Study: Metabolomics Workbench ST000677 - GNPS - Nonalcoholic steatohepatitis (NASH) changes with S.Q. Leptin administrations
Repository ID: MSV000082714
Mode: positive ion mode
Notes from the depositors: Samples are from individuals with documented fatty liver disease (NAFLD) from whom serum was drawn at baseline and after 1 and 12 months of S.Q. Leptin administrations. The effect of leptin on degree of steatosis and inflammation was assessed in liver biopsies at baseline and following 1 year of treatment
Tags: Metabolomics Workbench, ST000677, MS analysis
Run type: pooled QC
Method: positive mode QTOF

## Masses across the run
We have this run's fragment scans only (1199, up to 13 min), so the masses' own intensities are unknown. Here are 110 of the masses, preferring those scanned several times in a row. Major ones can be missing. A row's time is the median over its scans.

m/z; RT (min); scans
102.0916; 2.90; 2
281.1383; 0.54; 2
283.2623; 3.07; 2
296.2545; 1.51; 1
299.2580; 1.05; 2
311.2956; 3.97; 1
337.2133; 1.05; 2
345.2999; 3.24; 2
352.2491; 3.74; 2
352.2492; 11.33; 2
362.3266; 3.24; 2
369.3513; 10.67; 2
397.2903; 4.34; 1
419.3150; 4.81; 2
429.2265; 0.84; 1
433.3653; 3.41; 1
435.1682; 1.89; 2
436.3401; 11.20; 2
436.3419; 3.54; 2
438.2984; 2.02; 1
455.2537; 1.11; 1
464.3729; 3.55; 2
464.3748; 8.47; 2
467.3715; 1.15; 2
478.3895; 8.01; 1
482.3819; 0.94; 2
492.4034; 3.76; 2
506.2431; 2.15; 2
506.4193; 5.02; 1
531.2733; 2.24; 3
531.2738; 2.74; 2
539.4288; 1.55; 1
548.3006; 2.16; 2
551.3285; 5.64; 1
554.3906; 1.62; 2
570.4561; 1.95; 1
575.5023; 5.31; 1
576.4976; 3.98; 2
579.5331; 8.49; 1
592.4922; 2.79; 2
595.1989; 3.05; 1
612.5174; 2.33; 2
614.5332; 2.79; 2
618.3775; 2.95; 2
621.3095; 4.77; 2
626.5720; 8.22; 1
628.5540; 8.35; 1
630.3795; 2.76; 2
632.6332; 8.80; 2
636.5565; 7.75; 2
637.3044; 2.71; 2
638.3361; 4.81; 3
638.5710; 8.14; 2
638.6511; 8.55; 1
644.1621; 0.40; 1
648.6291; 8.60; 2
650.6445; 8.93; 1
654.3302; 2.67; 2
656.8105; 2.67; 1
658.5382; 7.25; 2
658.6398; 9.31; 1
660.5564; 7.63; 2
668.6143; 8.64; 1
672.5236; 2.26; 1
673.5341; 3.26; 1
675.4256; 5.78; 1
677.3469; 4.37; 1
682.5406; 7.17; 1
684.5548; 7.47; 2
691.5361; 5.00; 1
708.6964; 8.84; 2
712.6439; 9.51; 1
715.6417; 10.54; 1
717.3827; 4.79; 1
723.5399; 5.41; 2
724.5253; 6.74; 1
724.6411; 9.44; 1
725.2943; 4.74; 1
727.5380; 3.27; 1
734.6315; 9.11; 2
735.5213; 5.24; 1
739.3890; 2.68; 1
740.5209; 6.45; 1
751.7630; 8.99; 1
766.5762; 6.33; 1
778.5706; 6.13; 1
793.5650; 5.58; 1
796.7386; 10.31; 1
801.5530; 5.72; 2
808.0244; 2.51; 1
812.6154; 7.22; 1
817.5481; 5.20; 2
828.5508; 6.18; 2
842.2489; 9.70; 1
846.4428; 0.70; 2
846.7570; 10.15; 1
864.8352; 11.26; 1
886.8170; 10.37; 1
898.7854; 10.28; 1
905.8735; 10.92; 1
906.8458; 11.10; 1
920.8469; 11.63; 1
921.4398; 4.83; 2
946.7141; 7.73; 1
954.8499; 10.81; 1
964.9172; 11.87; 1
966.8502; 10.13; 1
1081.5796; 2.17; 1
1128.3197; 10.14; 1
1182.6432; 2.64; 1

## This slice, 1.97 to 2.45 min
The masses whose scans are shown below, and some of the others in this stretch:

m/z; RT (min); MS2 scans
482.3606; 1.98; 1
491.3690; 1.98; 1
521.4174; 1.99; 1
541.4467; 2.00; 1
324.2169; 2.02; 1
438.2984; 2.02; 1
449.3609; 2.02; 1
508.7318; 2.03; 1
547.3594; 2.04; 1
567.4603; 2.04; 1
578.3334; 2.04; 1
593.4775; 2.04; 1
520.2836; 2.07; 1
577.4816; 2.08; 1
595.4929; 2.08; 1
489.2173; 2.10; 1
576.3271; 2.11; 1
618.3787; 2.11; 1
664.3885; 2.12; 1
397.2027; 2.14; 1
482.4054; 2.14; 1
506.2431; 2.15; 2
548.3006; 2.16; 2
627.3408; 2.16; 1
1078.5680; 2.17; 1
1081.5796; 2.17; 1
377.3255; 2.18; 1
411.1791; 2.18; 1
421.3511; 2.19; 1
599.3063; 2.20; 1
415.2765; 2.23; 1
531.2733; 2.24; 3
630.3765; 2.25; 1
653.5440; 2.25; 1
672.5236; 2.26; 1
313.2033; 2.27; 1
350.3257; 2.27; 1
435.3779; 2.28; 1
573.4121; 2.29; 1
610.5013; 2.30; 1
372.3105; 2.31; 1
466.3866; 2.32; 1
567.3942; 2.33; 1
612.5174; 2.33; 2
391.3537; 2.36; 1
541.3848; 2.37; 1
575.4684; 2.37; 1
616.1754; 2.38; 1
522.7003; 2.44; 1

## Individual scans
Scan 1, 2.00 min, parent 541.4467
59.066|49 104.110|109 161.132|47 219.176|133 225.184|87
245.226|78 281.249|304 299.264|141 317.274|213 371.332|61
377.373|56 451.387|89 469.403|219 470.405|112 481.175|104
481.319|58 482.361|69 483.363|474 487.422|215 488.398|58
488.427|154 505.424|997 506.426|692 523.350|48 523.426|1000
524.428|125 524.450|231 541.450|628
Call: Composition C32H61O6+; not identified further. This scan alone may not settle the call.

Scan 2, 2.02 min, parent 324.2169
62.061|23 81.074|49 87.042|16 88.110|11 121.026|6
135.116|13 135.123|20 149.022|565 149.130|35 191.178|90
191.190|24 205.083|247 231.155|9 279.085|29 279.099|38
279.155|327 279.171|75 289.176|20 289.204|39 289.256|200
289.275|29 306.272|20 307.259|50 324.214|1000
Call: Best ion formula, uncertain: C18H30NO4+.

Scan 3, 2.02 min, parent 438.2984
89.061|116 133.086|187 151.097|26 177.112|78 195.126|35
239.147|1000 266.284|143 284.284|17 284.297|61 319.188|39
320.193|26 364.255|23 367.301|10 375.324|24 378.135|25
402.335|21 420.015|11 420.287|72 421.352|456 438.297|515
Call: Best ion formula, uncertain: C21H45NO6P+.

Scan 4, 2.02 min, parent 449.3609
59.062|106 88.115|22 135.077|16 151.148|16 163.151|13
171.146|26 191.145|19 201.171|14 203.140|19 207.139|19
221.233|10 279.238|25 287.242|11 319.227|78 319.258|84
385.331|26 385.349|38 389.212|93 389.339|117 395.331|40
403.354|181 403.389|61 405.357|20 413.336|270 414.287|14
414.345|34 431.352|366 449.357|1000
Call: Losses from the precursor: H2O to 431.352, CH2O2 to 403.354, C2H4O2 to 389.339.

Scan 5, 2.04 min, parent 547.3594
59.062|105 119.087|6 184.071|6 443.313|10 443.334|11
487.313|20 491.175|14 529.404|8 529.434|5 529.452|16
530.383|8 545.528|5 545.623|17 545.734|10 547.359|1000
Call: Best ion formula, uncertain: C27H56KO8+. This ion alone may not settle the call.

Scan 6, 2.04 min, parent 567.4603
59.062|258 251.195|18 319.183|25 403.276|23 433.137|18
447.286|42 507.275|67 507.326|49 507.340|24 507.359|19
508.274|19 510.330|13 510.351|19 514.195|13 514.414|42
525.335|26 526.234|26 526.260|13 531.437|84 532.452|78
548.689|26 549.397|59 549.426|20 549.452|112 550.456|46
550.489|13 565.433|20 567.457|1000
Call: Best ion formula, uncertain: C29H63N2O8+. This ion alone may not settle the call.

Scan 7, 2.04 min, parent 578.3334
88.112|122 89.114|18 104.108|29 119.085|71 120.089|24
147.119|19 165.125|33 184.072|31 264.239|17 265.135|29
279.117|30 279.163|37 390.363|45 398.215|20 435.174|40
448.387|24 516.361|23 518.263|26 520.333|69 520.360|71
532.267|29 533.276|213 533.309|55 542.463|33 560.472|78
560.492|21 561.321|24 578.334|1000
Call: Losses from the precursor: CH3NO to 533.309, C2H7N to 533.276. Small ions: 119.085 C9H11+, 88.112 C5H14N+.

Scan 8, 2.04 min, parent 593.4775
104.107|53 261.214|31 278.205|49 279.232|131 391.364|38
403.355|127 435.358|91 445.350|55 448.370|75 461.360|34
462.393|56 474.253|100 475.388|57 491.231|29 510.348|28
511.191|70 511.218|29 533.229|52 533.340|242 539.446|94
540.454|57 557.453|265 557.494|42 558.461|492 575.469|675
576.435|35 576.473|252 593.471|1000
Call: Losses from the precursor: H2O to 575.469, 2 H2O to 557.453, 3 H2O to 539.446. Small ions: 104.107 C5H14NO+.

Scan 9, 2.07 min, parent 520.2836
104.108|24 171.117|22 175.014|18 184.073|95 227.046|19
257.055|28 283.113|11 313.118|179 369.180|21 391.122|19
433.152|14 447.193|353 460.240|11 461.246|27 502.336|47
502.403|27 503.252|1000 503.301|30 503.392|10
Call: Tentative formulas, best first: C28H43NO6P+ 0.19.

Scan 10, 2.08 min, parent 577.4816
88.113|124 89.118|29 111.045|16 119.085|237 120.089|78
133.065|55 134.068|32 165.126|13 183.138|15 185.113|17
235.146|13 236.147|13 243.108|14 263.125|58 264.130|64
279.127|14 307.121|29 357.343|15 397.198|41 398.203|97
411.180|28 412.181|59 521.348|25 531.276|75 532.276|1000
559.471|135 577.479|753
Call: Best ion formula, uncertain: C36H65O5+. This scan alone may not settle the call.

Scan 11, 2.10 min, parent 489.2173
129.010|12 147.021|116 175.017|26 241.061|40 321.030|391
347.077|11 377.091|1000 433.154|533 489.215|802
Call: Best ion formula, uncertain: C23H39O7P2+. This ion alone may not settle the call.
Fragment ions:
- m/z 147.021 C5H8O3P+
- m/z 241.061 C11H14O4P+
- m/z 321.030 C11H15O7P2+
- m/z 377.091 C15H23O7P2+
- m/z 433.154 C19H31O7P2+
- m/z 489.215 C23H39O7P2+ (precursor)

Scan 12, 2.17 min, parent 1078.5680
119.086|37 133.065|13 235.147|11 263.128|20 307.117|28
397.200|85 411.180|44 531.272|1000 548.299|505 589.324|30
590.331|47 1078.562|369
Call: Best ion formula, uncertain: C66H80NO12+. This ion alone may not settle the call. Some main peaks are unassigned, so the spectrum may be mixed.

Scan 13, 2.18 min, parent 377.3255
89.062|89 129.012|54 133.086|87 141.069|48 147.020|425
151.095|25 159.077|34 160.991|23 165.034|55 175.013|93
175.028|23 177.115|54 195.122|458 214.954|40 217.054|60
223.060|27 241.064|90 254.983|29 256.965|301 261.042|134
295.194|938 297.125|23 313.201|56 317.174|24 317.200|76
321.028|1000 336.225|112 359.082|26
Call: Best ion formula, uncertain: C21H45O5+.

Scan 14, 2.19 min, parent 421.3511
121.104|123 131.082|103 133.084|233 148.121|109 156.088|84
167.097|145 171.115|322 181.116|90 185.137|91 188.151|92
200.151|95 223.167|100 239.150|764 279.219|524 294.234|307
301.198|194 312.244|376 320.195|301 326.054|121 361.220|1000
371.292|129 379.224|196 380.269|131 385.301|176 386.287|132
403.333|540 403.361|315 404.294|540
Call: Best ion formula, uncertain: C23H49O6+. This scan alone may not settle the call.

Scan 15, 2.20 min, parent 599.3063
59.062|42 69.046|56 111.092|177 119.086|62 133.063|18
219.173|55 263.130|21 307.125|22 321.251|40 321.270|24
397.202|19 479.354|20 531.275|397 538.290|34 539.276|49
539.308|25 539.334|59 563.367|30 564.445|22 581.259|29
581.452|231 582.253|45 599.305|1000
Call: Small ions: 119.086 C9H11+, 111.092 C6H11N2+, 69.046 C3H5N2+.

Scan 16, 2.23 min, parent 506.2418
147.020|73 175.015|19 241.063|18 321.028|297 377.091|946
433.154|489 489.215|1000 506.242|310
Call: C23H42NO7P2+; most likely C23H38O7P2 as [M+NH4]+. No structure assigned.
Candidates for C23H38O7P2 [M+NH4]+, with the chance of each:
- CC(C)(C)c1cc(C(C)(C)C)c(OP2OCC3(CO2)COP(=O)(O)OC3)c(C(C)(C)C)c1 (in silico), p=0.18
- none of these, p=0.82
Fragment ions:
- m/z 147.020 C5H8O3P+
- m/z 321.028 C11H15O7P2+
- m/z 377.091 C15H23O7P2+
- m/z 433.154 C19H31O7P2+
- m/z 489.215 C23H39O7P2+
- m/z 506.242 C23H42NO7P2+ (precursor)

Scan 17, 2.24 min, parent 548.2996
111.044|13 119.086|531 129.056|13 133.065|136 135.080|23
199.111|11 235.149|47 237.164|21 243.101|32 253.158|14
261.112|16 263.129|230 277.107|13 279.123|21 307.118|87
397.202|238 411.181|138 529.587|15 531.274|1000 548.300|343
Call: C33H42NO6+; most likely C33H38O6 as [M+NH4]+. No structure assigned.
Fragment ions:
- m/z 119.086 C9H11+
- m/z 133.065 C9H9O+
- m/z 235.149 C18H19+
- m/z 263.129 C15H19O4+
- m/z 307.118 C16H19O6+
- m/z 397.202 C24H29O5+
- m/z 411.181 C24H27O6+
- m/z 531.274 C33H39O6+
- m/z 548.300 C33H42NO6+ (precursor)

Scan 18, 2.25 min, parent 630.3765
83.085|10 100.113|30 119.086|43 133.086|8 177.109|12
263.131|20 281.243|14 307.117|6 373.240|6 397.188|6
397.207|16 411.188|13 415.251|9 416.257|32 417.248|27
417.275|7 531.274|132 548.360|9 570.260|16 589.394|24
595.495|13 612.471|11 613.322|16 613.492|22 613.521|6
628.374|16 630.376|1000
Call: Small ions: 119.086 C9H11+, 100.113 C6H14N+, 83.085 C6H11+.

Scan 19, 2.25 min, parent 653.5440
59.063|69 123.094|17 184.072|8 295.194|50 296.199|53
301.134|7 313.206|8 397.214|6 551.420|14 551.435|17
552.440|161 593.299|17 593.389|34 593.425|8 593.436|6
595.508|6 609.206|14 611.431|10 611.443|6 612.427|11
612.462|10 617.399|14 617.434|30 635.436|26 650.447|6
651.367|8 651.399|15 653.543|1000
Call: Best ion formula, uncertain: C38H73N2O6+. This ion alone may not settle the call.
Fragment ions:
- m/z 295.194 C20H25NO+•
- m/z 296.199 C20H26NO+
- m/z 552.440 C33H60O6+•
- m/z 653.543 C38H73N2O6+ (precursor)

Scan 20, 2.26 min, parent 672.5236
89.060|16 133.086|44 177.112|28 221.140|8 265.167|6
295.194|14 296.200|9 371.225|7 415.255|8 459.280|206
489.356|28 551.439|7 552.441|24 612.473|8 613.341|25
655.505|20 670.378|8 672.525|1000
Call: C34H74NO11+; most likely C34H70O11 as [M+NH4]+. No structure assigned.
Candidates for C34H70O11 [M+NH4]+, with the chance of each:
- CCCCCCCCCCCCCCOCCOCCOCCOCCOCCOCCOCCOCCOCCOCCO, p=0.35
- CCCCCCCCCCCCC(C)OCCOCCOCCOCCOCCOCCOCCOCCOCCOCCO (in silico), p=0.05
- none of these, p=0.60
Fragment ions:
- m/z 89.060 C4H9O2+
- m/z 133.086 C6H13O3+
- m/z 177.112 C8H17O4+
- m/z 296.200 C20H26NO+
- m/z 459.280 C20H43O11+
- m/z 552.441 C33H60O6+•
- m/z 672.525 C34H74NO11+ (precursor)

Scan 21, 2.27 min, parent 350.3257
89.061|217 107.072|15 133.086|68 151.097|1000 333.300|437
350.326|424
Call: Tentatively 2-[2-(2-tridecoxyethoxy)ethoxy]ethanol, CCCCCCCCCCCCCOCCOCCOCCO or a related isomer (C19H40O4, [M+NH4]+).
Fragment ions:
- m/z 151.097 C6H15O4+
- m/z 333.300 C19H41O4+
- m/z 350.326 C19H44NO4+ (precursor)

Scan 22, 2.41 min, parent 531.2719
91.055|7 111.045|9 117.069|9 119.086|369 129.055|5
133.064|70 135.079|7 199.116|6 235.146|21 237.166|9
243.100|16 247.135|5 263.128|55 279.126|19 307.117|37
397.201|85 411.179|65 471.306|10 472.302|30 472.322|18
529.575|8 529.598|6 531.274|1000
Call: Comes out with scan 17, and the two masses fit one molecule, C33H38O6, as [M+NH4]+ there and [M+H]+ here. Without that clue: Tentative formulas, best first: C26H44O9P+ 0.48. Small ions: 119.086 C9H11+.

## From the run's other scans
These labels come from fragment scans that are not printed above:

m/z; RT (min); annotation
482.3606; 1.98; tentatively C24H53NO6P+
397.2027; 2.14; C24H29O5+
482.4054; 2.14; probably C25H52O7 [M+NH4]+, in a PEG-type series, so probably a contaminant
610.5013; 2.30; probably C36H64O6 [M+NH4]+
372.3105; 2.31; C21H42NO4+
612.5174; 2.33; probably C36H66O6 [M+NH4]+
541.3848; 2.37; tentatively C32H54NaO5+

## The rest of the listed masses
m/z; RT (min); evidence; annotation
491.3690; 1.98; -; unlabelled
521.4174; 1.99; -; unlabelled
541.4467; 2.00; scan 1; probably C32H61O6+
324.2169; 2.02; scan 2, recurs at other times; tentatively C18H30NO4+ (perhaps background, or a peak's tail)
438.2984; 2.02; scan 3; tentatively C21H45NO6P+
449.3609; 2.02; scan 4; unlabelled
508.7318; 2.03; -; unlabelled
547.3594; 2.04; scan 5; tentatively C27H56KO8+
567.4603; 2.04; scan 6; tentatively C29H63N2O8+
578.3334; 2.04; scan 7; unlabelled
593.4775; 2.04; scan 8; unlabelled
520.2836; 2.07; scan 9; unlabelled
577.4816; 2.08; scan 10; tentatively C36H65O5+
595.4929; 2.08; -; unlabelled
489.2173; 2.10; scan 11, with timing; probably [M+H]+ of the molecule that gives 506.2431 (C23H38O7P2)
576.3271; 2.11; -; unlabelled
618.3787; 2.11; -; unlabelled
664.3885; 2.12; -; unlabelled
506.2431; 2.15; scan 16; probably C23H38O7P2 [M+NH4]+
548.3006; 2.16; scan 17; probably C33H38O6 [M+NH4]+
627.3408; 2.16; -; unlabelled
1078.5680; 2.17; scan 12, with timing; probably [2M+NH4]+ of the molecule that gives 548.3006 (C33H38O6)
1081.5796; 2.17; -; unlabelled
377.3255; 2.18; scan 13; tentatively C21H45O5+
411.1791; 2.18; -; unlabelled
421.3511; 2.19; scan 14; tentatively C23H49O6+
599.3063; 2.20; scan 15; unlabelled
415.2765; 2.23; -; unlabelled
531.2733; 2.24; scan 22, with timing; probably [M+H]+ of the molecule that gives 548.3006 (C33H38O6)
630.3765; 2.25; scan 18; unlabelled
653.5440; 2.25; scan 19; tentatively C38H73N2O6+
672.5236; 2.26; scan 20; probably C34H70O11 [M+NH4]+
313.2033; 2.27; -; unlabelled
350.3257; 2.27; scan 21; tentatively 2-[2-(2-tridecoxyethoxy)ethoxy]ethanol or an isomer, C19H40O4 [M+NH4]+, usually a lab contaminant
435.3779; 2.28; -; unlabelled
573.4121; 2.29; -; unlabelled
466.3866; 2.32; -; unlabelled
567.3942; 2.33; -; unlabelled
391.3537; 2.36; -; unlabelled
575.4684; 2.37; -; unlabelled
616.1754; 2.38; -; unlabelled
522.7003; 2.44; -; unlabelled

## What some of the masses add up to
- At 2.15 min, 2 masses probably come from one molecule, C23H38O7P2: 506.2431 [M+NH4]+ and 489.2173 [M+H]+.
- At 2.16 min, 3 masses probably come from one molecule, C33H38O6: 548.3006 [M+NH4]+, 531.2733 [M+H]+ and 1078.5680 [2M+NH4]+.